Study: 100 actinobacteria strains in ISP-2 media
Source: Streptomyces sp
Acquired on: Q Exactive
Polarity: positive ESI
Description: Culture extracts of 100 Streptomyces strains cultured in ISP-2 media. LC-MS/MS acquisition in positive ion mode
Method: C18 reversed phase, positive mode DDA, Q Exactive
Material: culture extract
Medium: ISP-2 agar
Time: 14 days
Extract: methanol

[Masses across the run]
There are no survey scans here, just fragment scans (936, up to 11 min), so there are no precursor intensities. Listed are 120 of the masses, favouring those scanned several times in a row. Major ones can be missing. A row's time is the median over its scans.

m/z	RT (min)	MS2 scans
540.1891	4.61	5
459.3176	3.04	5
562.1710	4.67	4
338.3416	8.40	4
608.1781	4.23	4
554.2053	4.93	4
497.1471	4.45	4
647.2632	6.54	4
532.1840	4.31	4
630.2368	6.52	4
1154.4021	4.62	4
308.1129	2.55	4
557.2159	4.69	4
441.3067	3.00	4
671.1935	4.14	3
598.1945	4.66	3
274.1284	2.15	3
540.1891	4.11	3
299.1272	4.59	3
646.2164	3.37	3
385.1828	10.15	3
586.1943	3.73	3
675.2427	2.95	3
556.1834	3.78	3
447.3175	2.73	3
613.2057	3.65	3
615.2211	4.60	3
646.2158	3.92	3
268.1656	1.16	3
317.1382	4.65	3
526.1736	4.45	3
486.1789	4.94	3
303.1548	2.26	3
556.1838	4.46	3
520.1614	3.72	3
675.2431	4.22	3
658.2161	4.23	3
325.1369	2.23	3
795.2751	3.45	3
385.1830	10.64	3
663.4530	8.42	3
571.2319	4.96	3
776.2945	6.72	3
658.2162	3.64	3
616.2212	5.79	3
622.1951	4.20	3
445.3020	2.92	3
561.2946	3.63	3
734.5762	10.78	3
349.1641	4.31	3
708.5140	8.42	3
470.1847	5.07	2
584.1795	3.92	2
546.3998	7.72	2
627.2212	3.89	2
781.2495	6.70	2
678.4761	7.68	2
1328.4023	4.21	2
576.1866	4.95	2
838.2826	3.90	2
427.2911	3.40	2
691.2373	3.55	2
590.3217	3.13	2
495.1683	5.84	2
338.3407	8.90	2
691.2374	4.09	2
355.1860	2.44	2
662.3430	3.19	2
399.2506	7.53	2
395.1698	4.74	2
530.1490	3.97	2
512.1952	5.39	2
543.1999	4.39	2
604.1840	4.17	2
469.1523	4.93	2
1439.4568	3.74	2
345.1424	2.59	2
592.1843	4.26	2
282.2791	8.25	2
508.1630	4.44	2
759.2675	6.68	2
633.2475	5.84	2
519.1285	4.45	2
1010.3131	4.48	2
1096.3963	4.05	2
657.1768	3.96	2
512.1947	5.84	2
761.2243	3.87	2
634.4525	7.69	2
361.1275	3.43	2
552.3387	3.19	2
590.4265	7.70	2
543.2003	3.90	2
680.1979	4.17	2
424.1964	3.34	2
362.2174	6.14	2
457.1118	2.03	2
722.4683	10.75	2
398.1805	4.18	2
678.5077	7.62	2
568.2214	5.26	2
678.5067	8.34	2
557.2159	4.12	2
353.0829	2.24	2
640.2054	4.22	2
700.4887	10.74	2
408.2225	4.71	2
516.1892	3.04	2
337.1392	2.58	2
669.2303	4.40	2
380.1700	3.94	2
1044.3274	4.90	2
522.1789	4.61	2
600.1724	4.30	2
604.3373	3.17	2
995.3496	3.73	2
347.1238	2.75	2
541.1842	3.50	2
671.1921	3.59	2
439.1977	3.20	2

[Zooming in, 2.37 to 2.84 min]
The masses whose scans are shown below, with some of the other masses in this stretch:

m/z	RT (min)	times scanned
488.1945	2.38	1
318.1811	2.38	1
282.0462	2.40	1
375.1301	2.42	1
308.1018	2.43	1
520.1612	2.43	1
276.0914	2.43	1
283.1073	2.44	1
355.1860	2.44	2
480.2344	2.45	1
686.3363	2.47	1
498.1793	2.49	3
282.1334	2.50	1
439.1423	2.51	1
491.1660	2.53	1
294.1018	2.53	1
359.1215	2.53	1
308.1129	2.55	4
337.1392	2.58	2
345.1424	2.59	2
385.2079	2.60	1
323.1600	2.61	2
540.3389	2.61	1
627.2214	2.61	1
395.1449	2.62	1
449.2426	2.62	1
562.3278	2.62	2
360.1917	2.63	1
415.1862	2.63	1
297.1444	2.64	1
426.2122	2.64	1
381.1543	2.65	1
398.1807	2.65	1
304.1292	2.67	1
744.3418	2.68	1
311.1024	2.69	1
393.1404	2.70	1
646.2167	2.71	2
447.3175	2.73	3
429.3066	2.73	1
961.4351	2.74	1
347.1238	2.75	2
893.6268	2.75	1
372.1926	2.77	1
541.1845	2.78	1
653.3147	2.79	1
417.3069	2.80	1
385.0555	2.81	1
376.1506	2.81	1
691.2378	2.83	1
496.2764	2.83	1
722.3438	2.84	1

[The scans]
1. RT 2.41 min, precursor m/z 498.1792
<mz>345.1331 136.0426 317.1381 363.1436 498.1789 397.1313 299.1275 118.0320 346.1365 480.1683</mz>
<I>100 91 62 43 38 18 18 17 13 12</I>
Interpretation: Likely formula C23H31NO9S ([M+H]+, ion C23H32NO9S+).
Peak assignments:
498.1789 = C23H32NO9S+ (precursor)
480.1683 = C23H30NO8S+ loss of H2O
397.1313 = C19H25O7S+
299.1275 = C18H19O4+
136.0426 = C4H10NO2S+
118.0320 = C4H8NOS+

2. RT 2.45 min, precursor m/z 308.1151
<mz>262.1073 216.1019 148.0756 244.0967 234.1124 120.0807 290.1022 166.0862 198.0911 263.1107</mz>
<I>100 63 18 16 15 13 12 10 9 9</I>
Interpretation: Likely formula C15H17NO6 ([M+H]+, ion C15H18NO6+). Class: Carboxylic acids and derivatives.
Peak assignments:
290.1022 = C15H16NO5+ loss of H2O
262.1073 = C14H16NO4+ loss of CH2O2
244.0967 = C14H14NO3+ loss of CH2O2 + H2O
234.1124 = C13H16NO3+ loss of C2H2O3
216.1019 = C13H14NO2+ loss of C2H4O4
198.0911 = C13H12NO+
166.0862 = C9H12NO2+
148.0756 = C9H10NO+
120.0807 = C8H10N+

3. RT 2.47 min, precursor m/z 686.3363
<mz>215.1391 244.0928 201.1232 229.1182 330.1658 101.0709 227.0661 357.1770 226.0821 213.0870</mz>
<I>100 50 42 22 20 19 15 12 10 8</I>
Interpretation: Tentative composition C29H48N7O12+.
Structure candidates for C29H47N7O12 [M+H]+, most likely first:
CC(C)CC(NC(=O)C(CCC(=O)O)NC(=O)C(N)CC(N)=O)C(=O)NC(CC(=O)O)C(=O)NC(C(=O)N1CCCC1C(=O)O)C(C)C (in silico), p=11%
not listed, p=89%
Peak assignments:
229.1182 = C10H17N2O4+
227.0661 = C9H11N2O5+
226.0821 = C9H12N3O4+
215.1391 = C10H19N2O3+
213.0870 = C9H13N2O4+
201.1232 = C9H17N2O3+
101.0709 = C4H9N2O+

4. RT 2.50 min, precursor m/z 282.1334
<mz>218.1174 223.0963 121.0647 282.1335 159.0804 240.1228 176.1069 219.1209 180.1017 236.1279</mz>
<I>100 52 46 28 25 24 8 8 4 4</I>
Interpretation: Likely formula C14H19NO5 ([M+H]+, ion C14H20NO5+). Class: Phenol ethers.
Peak assignments:
282.1335 = C14H20NO5+ (precursor)
240.1228 = C12H18NO4+ loss of C2H2O
236.1279 = C13H18NO3+ loss of CH2O2
223.0963 = C12H15O4+ loss of C2H5NO
218.1174 = C13H16NO2+ loss of CH2O2 + H2O
180.1017 = C10H14NO2+
176.1069 = C11H14NO+
159.0804 = C11H11O+
121.0647 = C8H9O+

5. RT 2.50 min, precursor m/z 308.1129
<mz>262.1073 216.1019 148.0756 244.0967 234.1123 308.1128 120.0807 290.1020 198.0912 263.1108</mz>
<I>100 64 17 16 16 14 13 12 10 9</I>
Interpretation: Likely formula C15H17NO6 ([M+H]+, ion C15H18NO6+).
Peak assignments:
308.1128 = C15H18NO6+ (precursor)
290.1020 = C15H16NO5+ loss of H2O
262.1073 = C14H16NO4+ loss of CH2O2
244.0967 = C14H14NO3+ loss of CH2O2 + H2O
234.1123 = C13H16NO3+ loss of C2H2O3
216.1019 = C13H14NO2+ loss of C2H4O4
198.0912 = C13H12NO+
148.0756 = C9H10NO+
120.0807 = C8H10N+

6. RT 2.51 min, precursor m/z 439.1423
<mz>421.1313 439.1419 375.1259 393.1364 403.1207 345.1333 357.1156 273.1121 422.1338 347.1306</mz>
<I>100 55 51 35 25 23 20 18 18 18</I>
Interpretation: Formula candidates: C19H21F2N4O6+, score 0.13. Losses from the precursor: H2O to 421.1313, 2 H2O to 403.1207, CH2O2 to 393.1364, CH2O2 + H2O to 375.1259.

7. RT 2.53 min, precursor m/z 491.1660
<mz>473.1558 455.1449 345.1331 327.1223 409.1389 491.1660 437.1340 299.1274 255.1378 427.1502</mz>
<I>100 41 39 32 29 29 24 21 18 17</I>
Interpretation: Tentative composition C23H27N2O10+.
Peak assignments:
491.1660 = C23H27N2O10+ (precursor)
473.1558 = C23H25N2O9+ loss of H2O
455.1449 = C23H23N2O8+ loss of 2 H2O
437.1340 = C23H21N2O7+ loss of 3 H2O
427.1502 = C22H23N2O7+ loss of CH2O2 + H2O
409.1389 = C22H21N2O6+
327.1223 = C19H19O5+
299.1274 = C18H19O4+
255.1378 = C17H19O2+

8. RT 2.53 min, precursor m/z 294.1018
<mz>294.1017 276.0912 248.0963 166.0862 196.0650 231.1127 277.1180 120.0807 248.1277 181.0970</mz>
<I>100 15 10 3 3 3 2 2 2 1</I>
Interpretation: Likely formula C12H15N5O2S ([M+H]+, ion C12H16N5O2S+).
Structure candidates for C12H15N5O2S [M+H]+, most likely first:
CSc1nc(NCC=C(C)C(=O)O)c2ncn(C)c2n1 (in silico), p=15%
not listed, p=85%
Peak assignments:
294.1017 = C12H16N5O2S+ (precursor)
276.0912 = C12H14N5OS+ loss of H2O
248.0963 = C11H14N5S+ loss of CH2O2
231.1127 = C11H13N5O+•
196.0650 = C7H10N5S+ loss of C5H6O2
181.0970 = C9H13N2O2+
166.0862 = C9H12NO2+
120.0807 = C8H10N+

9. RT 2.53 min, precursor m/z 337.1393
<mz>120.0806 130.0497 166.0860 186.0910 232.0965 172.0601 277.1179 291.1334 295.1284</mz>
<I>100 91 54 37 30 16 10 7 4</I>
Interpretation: Likely formula C16H20N2O6 ([M+H]+, ion C16H21N2O6+).
Structure candidates for C16H20N2O6 [M+H]+, most likely first:
CC(=O)NC(CCC(=O)NC(Cc1ccccc1)C(=O)O)C(=O)O (in silico), p=19%
not listed, p=81%
Peak assignments:
295.1284 = C14H19N2O5+ loss of C2H2O
291.1334 = C15H19N2O4+ loss of CH2O2
277.1179 = C14H17N2O4+ loss of C2H4O2
232.0965 = C13H14NO3+
186.0910 = C12H12NO+
172.0601 = C7H10NO4+
166.0860 = C9H12NO2+
130.0497 = C5H8NO3+
120.0806 = C8H10N+

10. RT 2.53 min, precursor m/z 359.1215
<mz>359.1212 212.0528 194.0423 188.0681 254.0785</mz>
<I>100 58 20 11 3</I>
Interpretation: Appears at about the same time as scan 9, and together they fit one molecule, C16H20N2O6, as [M+H]+ there and [M+Na]+ here. So this ion is probably C16H20N2NaO6+.
Peak assignments:
359.1212 = C16H20N2NaO6+ (precursor)
254.0785 = C13H13NNaO3+
212.0528 = C7H11NNaO5+
194.0423 = C7H9NNaO4+
188.0681 = C9H11NNaO2+

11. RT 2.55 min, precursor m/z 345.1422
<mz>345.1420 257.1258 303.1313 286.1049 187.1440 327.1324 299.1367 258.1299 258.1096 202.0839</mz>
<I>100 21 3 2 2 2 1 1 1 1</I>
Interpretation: Formula candidates: C16H22N2NaO5+, score 0.42. Losses from the precursor: C2H2O to 303.1313.

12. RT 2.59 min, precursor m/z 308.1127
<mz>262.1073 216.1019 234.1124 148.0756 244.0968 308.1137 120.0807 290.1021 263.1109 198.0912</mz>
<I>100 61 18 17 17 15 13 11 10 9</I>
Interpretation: Likely formula C15H17NO6 ([M+H]+, ion C15H18NO6+).
Peak assignments:
308.1137 = C15H18NO6+ (precursor)
290.1021 = C15H16NO5+ loss of H2O
262.1073 = C14H16NO4+ loss of CH2O2
244.0968 = C14H14NO3+ loss of CH2O2 + H2O
234.1124 = C13H16NO3+ loss of C2H2O3
216.1019 = C13H14NO2+ loss of C2H4O4
198.0912 = C13H12NO+
148.0756 = C9H10NO+
120.0807 = C8H10N+

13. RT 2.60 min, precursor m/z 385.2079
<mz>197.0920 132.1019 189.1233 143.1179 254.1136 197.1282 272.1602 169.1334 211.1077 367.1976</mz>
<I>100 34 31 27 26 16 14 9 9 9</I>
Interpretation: Likely formula C17H28N4O6 ([M+H]+, ion C17H29N4O6+).
Peak assignments:
367.1976 = C17H27N4O5+ loss of H2O
272.1602 = C12H22N3O4+
254.1136 = C11H16N3O4+
211.1077 = C10H15N2O3+
197.1282 = C10H17N2O2+
197.0920 = C9H13N2O3+
189.1233 = C8H17N2O3+
169.1334 = C9H17N2O+
143.1179 = C7H15N2O+
132.1019 = C6H14NO2+

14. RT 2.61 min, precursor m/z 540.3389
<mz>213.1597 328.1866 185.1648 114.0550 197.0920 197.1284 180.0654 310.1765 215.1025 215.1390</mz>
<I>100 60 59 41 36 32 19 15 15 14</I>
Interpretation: Tentative composition C26H46N5O7+.
Peak assignments:
328.1866 = C15H26N3O5+
310.1765 = C15H24N3O4+
215.1390 = C10H19N2O3+
215.1025 = C9H15N2O4+
213.1597 = C11H21N2O2+
197.1284 = C10H17N2O2+
197.0920 = C9H13N2O3+
185.1648 = C10H21N2O+
180.0654 = C9H10NO3+
114.0550 = C5H8NO2+

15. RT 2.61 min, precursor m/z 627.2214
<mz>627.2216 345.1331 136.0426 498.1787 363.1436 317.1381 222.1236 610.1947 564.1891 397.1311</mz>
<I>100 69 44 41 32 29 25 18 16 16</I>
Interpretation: Tentative composition C28H39N2O12S+.
Peak assignments:
627.2216 = C28H39N2O12S+ (precursor)
610.1947 = C28H36NO12S+ loss of NH3
564.1891 = C27H34NO10S+ loss of CH5NO2
498.1787 = C23H32NO9S+
397.1311 = C19H25O7S+
136.0426 = C4H10NO2S+

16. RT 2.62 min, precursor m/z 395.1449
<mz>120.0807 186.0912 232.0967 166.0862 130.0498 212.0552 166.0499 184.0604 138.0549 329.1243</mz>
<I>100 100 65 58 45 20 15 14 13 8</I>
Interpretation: Likely formula C18H22N2O8 ([M+H]+, ion C18H23N2O8+).
Structure candidates for C18H22N2O8 [M+H]+, most likely first:
O=C(O)CCC(=O)NC(CCC(=O)NC(Cc1ccccc1)C(=O)O)C(=O)O (in silico), p=16%
not listed, p=84%
Peak assignments:
329.1243 = C15H21O8+ loss of C3H2N2
232.0967 = C13H14NO3+
212.0552 = C9H10NO5+
186.0912 = C12H12NO+
184.0604 = C8H10NO4+
166.0862 = C9H12NO2+
166.0499 = C8H8NO3+
138.0549 = C7H8NO2+
130.0498 = C5H8NO3+
120.0807 = C8H10N+

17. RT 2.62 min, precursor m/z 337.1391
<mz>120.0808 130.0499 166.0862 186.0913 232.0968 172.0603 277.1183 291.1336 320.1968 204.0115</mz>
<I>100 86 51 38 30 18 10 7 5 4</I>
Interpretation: Likely formula C16H20N2O6 ([M+H]+, ion C16H21N2O6+).
Structure candidates for C16H20N2O6 [M+H]+, most likely first:
CC(=O)NC(CCC(=O)NC(Cc1ccccc1)C(=O)O)C(=O)O (in silico), p=19%
not listed, p=81%
Peak assignments:
291.1336 = C15H19N2O4+ loss of CH2O2
277.1183 = C14H17N2O4+ loss of C2H4O2
232.0968 = C13H14NO3+
186.0913 = C12H12NO+
172.0603 = C7H10NO4+
166.0862 = C9H12NO2+
130.0499 = C5H8NO3+
120.0808 = C8H10N+

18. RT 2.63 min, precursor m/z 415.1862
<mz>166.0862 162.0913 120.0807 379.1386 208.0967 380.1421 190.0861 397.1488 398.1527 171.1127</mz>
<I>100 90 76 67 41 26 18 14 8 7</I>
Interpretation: Ion formula C22H27N2O6+; adduct and structure open.
Peak assignments:
208.0967 = C11H14NO3+
190.0861 = C11H12NO2+
171.1127 = C8H15N2O2+
166.0862 = C9H12NO2+
162.0913 = C10H12NO+
120.0807 = C8H10N+

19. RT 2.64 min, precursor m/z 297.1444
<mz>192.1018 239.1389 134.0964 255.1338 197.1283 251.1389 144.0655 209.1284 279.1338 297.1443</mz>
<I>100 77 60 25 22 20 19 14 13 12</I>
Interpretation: Likely formula C14H20N2O5 ([M+H]+, ion C14H21N2O5+).
Structure candidates for C14H20N2O5 [M+H]+, most likely first:
CC(=O)NC(CCCCn1cccc1C(=O)CO)C(=O)O (in silico), p=11%
CC(=O)NC(CCCCn1c(C=O)ccc1CO)C(=O)O (in silico), p=3%
not listed, p=86%
Peak assignments:
297.1443 = C14H21N2O5+ (precursor)
279.1338 = C14H19N2O4+ loss of H2O
255.1338 = C12H19N2O4+ loss of C2H2O
251.1389 = C13H19N2O3+ loss of CH2O2
239.1389 = C12H19N2O3+ loss of C2H2O2
209.1284 = C11H17N2O2+ loss of C3H4O3
197.1283 = C10H17N2O2+
192.1018 = C11H14NO2+
144.0655 = C6H10NO3+
134.0964 = C9H12N+

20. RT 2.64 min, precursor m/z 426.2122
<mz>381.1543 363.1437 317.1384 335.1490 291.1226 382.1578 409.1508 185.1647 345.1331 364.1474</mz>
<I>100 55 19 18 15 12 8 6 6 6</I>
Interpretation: Losses from the precursor: C2H7N to 381.1543, C3H9NO2 to 335.1490.

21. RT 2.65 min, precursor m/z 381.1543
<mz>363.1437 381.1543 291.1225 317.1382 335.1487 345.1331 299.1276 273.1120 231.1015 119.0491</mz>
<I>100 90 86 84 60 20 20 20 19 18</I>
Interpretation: Ion formula C19H25O8+; adduct and structure open.
Peak assignments:
381.1543 = C19H25O8+ (precursor)
335.1487 = C18H23O6+ loss of CH2O2
299.1276 = C18H19O4+
291.1225 = C16H19O5+ loss of C3H6O3
273.1120 = C16H17O4+
231.1015 = C14H15O3+
119.0491 = C8H7O+

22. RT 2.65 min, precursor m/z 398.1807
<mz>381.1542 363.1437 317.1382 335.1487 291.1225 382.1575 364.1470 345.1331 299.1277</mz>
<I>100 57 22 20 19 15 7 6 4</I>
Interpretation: Likely formula C19H24O8 ([M+NH4]+, ion C19H28NO8+).
Peak assignments:
381.1542 = C19H25O8+ loss of NH3
335.1487 = C18H23O6+ loss of CH5NO2
299.1277 = C18H19O4+
291.1225 = C16H19O5+

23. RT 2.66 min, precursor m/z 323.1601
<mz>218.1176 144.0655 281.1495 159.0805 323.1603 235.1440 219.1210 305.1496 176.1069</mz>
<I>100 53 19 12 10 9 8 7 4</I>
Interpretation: Likely formula C16H22N2O5 ([M+H]+, ion C16H23N2O5+). A better scan would help confirm this.
Peak assignments:
323.1603 = C16H23N2O5+ (precursor)
305.1496 = C16H21N2O4+ loss of H2O
281.1495 = C14H21N2O4+ loss of C2H2O
235.1440 = C13H19N2O2+ loss of C3H4O3
218.1176 = C13H16NO2+
176.1069 = C11H14NO+
159.0805 = C11H11O+
144.0655 = C6H10NO3+

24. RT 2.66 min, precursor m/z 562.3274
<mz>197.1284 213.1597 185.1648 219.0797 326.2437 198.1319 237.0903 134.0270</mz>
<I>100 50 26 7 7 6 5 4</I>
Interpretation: Formula candidates: C33H44N3O5+, score 0.21.

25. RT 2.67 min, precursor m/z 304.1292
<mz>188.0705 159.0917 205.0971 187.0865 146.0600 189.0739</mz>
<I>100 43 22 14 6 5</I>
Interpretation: Likely formula C15H17N3O4 ([M+H]+, ion C15H18N3O4+).
Structure candidates for C15H17N3O4 [M+H]+, most likely first:
CC(=O)NCC(=O)NC(Cc1c[nH]c2ccccc12)C(=O)O (in silico), p=18%
not listed, p=82%
Peak assignments:
205.0971 = C11H13N2O2+ loss of C4H5NO2
188.0705 = C11H10NO2+
187.0865 = C11H11N2O+
159.0917 = C10H11N2+
146.0600 = C9H8NO+

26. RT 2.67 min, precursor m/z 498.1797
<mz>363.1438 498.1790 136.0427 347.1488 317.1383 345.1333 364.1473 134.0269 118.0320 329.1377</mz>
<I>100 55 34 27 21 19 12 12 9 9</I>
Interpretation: Likely formula C23H31NO9S ([M+H]+, ion C23H32NO9S+).
Peak assignments:
498.1790 = C23H32NO9S+ (precursor)
347.1488 = C19H23O6+
329.1377 = C19H21O5+
136.0427 = C4H10NO2S+
134.0269 = C4H8NO2S+
118.0320 = C4H8NOS+

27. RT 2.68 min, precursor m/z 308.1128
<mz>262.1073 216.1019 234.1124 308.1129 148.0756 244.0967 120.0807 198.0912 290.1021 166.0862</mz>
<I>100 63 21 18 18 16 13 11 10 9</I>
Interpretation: Likely formula C15H17NO6 ([M+H]+, ion C15H18NO6+).
Peak assignments:
308.1129 = C15H18NO6+ (precursor)
290.1021 = C15H16NO5+ loss of H2O
262.1073 = C14H16NO4+ loss of CH2O2
244.0967 = C14H14NO3+ loss of CH2O2 + H2O
234.1124 = C13H16NO3+ loss of C2H2O3
216.1019 = C13H14NO2+ loss of C2H4O4
198.0912 = C13H12NO+
166.0862 = C9H12NO2+
148.0756 = C9H10NO+
120.0807 = C8H10N+

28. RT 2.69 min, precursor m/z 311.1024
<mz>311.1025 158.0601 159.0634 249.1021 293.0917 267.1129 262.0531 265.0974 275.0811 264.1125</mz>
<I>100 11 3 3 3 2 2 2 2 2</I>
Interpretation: Likely formula C17H14N2O4 ([M+H]+, ion C17H15N2O4+).
Peak assignments:
311.1025 = C17H15N2O4+ (precursor)
293.0917 = C17H13N2O3+ loss of H2O
275.0811 = C17H11N2O2+ loss of 2 H2O
267.1129 = C16H15N2O2+ loss of CO2
265.0974 = C16H13N2O2+ loss of CH2O2
249.1021 = C16H13N2O+ loss of CH2O3
158.0601 = C10H8NO+

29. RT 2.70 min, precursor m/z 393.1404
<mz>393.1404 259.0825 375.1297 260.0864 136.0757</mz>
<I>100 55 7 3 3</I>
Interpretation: Likely formula C17H20N4O7 ([M+H]+, ion C17H21N4O7+).
Structure candidates for C17H20N4O7 [M+H]+, most likely first:
Cc1cc2nc3c(=O)[nH]c(=O)nc-3n(CC(O)C(O)C(O)CO)c2cc1CO, p=17%
Riboflavol, Cc1cc2nc3c(=O)n(O)c(=O)nc-3n(CC(O)C(O)C(O)CO)c2cc1C, p=10%
Cc1cc2c(nc3c(=O)[nH]c(=O)nc-3n2CC(O)C(O)C(O)CO)c(O)c1C (in silico), p=6%
Cc1cc2nc3c(=O)[nH]c(=O)nc-3n(CC(O)C(O)C(O)CO)c2c(O)c1C (in silico), p=4%
not listed, p=63%
Peak assignments:
393.1404 = C17H21N4O7+ (precursor)
375.1297 = C17H19N4O6+ loss of H2O
136.0757 = C8H10NO+

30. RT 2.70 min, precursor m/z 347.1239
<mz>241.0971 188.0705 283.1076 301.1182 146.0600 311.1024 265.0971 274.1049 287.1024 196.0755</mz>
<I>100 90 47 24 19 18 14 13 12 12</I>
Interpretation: Likely formula C17H18N2O6 ([M+H]+, ion C17H19N2O6+).
Peak assignments:
311.1024 = C17H15N2O4+ loss of 2 H2O
301.1182 = C16H17N2O4+ loss of CH2O2
287.1024 = C15H15N2O4+ loss of C2H4O2
283.1076 = C16H15N2O3+ loss of CH2O2 + H2O
265.0971 = C16H13N2O2+
241.0971 = C14H13N2O2+
196.0755 = C13H10NO+
188.0705 = C11H10NO2+
146.0600 = C9H8NO+

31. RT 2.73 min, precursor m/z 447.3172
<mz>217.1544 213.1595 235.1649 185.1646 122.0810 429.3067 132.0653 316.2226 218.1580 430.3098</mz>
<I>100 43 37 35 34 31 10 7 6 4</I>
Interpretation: Tentative composition C21H43N4O6+. This ion alone may not settle the call.
Peak assignments:
429.3067 = C21H41N4O5+ loss of H2O
316.2226 = C15H30N3O4+
235.1649 = C10H23N2O4+
217.1544 = C10H21N2O3+
213.1595 = C11H21N2O2+
185.1646 = C10H21N2O+
132.0653 = C5H10NO3+
122.0810 = C4H12NO3+

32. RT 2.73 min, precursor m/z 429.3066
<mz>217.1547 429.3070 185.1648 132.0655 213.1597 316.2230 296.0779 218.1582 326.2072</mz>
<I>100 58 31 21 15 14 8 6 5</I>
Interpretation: Tentative composition C21H41N4O5+.
Peak assignments:
429.3070 = C21H41N4O5+ (precursor)
326.2072 = C16H28N3O4+
316.2230 = C15H30N3O4+
217.1547 = C10H21N2O3+
213.1597 = C11H21N2O2+
185.1648 = C10H21N2O+
132.0655 = C5H10NO3+

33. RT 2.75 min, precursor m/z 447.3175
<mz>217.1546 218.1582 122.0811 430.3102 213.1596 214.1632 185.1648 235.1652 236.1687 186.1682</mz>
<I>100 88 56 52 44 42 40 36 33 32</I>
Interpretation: Tentative composition C21H43N4O6+. This ion alone may not settle the call.

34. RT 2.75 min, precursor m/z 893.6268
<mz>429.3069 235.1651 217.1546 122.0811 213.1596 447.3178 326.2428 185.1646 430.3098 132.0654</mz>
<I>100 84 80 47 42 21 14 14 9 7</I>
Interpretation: By mass alone: 132.0654 C5H10NO3+, 122.0811 C4H12NO3+.

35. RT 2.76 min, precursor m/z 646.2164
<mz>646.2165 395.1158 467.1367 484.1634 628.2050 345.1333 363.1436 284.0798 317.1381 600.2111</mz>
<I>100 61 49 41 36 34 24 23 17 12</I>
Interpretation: Losses from the precursor: H2O to 628.2050, CH2O2 to 600.2111, C6H10O5 to 484.1634.

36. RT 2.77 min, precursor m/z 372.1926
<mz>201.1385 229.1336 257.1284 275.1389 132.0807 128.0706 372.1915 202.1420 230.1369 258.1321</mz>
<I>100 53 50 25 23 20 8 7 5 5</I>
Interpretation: Likely formula C20H25N3O4 ([M+H]+, ion C20H26N3O4+).
Peak assignments:
372.1915 = C20H26N3O4+ (precursor)
275.1389 = C15H19N2O3+ loss of C5H7NO
257.1284 = C15H17N2O2+
229.1336 = C14H17N2O+
201.1385 = C13H17N2+
132.0807 = C9H10N+
128.0706 = C6H10NO2+

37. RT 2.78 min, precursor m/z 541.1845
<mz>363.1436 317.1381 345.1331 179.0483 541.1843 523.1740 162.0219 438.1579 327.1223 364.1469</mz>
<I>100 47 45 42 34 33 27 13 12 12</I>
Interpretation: Formula candidates: C27H30ClN4O6+, score 0.45; C24H33N2O10S+, score 0.35; C31H26N4NaO4+, score 0.09. Losses from the precursor: H2O to 523.1740.

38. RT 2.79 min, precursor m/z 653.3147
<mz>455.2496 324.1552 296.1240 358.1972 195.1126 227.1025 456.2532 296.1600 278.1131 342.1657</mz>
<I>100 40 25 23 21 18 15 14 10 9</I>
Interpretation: Likely formula C29H44N6O11 ([M+H]+, ion C29H45N6O11+).
Peak assignments:
358.1972 = C16H28N3O6+
342.1657 = C15H24N3O6+
324.1552 = C15H22N3O5+
296.1600 = C14H22N3O4+
296.1240 = C13H18N3O5+
278.1131 = C13H16N3O4+
227.1025 = C10H15N2O4+
195.1126 = C10H15N2O2+

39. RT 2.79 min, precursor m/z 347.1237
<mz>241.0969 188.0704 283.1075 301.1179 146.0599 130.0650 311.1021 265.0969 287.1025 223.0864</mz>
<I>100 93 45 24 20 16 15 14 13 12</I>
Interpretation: Likely formula C17H18N2O6 ([M+H]+, ion C17H19N2O6+).
Peak assignments:
311.1021 = C17H15N2O4+ loss of 2 H2O
301.1179 = C16H17N2O4+ loss of CH2O2
287.1025 = C15H15N2O4+ loss of C2H4O2
283.1075 = C16H15N2O3+ loss of CH2O2 + H2O
265.0969 = C16H13N2O2+
241.0969 = C14H13N2O2+
223.0864 = C14H11N2O+
188.0704 = C11H10NO2+
146.0599 = C9H8NO+
130.0650 = C9H8N+

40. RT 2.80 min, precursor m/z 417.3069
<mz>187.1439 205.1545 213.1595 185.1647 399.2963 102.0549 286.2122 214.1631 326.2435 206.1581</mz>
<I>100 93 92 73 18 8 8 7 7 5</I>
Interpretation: Tentative composition C20H41N4O5+.
Peak assignments:
399.2963 = C20H39N4O4+ loss of H2O
326.2435 = C17H32N3O3+ loss of C3H9NO2
286.2122 = C14H28N3O3+
213.1595 = C11H21N2O2+
205.1545 = C9H21N2O3+
187.1439 = C9H19N2O2+
185.1647 = C10H21N2O+
102.0549 = C4H8NO2+

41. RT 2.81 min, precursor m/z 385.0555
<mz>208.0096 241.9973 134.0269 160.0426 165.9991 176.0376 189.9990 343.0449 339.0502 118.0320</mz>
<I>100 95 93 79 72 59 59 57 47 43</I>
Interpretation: Losses from the precursor: C2H2O to 343.0449, CH2O2 to 339.0502.

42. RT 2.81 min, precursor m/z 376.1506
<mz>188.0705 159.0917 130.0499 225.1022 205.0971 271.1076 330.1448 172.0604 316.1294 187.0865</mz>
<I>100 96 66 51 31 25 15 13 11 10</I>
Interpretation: Likely formula C18H21N3O6 ([M+H]+, ion C18H22N3O6+).
Structure candidates for C18H21N3O6 [M+H]+, most likely first:
CC(=O)NC(CCC(=O)NC(Cc1c[nH]c2ccccc12)C(=O)O)C(=O)O (in silico), p=22%
not listed, p=78%
Peak assignments:
330.1448 = C17H20N3O4+ loss of CH2O2
316.1294 = C16H18N3O4+ loss of C2H4O2
271.1076 = C15H15N2O3+
225.1022 = C14H13N2O+
205.0971 = C11H13N2O2+
188.0705 = C11H10NO2+
187.0865 = C11H11N2O+
172.0604 = C7H10NO4+
159.0917 = C10H11N2+
130.0499 = C5H8NO3+

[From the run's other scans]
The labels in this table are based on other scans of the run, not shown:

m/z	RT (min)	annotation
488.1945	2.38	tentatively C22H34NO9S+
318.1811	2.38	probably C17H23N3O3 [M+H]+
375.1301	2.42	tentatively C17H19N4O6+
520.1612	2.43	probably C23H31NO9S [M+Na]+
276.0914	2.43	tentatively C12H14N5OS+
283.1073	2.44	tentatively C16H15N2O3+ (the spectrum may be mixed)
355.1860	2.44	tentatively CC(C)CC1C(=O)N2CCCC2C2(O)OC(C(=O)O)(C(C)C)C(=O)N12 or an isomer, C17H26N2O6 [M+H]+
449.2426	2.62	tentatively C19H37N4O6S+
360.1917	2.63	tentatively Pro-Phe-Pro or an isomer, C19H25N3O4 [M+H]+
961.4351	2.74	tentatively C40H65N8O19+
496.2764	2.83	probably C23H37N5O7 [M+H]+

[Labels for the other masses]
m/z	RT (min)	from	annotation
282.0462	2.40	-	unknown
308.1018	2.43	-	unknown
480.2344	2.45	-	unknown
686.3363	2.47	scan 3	tentatively C29H48N7O12+
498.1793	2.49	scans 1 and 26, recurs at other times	probably C23H31NO9S [M+H]+ (perhaps background, or a peak's tail)
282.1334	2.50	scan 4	probably C14H19NO5 [M+H]+
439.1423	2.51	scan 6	unknown
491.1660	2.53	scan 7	tentatively C23H27N2O10+
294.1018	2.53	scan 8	probably C12H15N5O2S [M+H]+
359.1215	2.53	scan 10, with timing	probably [M+Na]+ of the molecule that gives 337.1392 (C16H20N2O6)
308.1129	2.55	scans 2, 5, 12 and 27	probably C15H17NO6 [M+H]+
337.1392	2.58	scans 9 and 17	probably C16H20N2O6 [M+H]+
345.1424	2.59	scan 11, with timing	probably [M+Na]+ of the molecule that gives 323.1600 (C16H22N2O5)
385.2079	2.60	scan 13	probably C17H28N4O6 [M+H]+
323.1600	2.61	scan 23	probably C16H22N2O5 [M+H]+
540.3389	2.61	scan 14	tentatively C26H46N5O7+
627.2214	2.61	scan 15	tentatively C28H39N2O12S+
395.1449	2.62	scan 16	probably C18H22N2O8 [M+H]+
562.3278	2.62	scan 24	unknown
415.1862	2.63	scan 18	C22H27N2O6+
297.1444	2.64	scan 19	probably C14H20N2O5 [M+H]+
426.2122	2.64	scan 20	unknown
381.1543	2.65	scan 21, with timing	probably [M+H]+ of the molecule that gives 398.1807 (C19H24O8)
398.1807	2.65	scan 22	probably C19H24O8 [M+NH4]+
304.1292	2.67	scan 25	probably C15H17N3O4 [M+H]+
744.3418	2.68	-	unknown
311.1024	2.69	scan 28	probably C17H14N2O4 [M+H]+
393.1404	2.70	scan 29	probably C17H20N4O7 [M+H]+
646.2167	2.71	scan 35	unknown
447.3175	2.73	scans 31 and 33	tentatively C21H43N4O6+
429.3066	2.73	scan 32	tentatively C21H41N4O5+
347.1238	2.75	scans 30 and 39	probably C17H18N2O6 [M+H]+
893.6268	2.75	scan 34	unknown
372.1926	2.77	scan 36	probably C20H25N3O4 [M+H]+
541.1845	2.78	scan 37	unknown
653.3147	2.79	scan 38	probably C29H44N6O11 [M+H]+
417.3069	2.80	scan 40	tentatively C20H41N4O5+
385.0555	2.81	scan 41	unknown
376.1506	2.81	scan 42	probably C18H21N3O6 [M+H]+
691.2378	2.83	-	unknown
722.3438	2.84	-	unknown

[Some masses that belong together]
- At 2.58 min, 2 masses probably come from one molecule, C16H20N2O6: 337.1392 [M+H]+ and 359.1215 [M+Na]+.
- At 2.61 min, 2 masses probably come from one molecule, C16H22N2O5: 323.1600 [M+H]+ and 345.1424 [M+Na]+.
- At 2.65 min, 2 masses probably come from one molecule, C19H24O8: 398.1807 [M+NH4]+ and 381.1543 [M+H]+.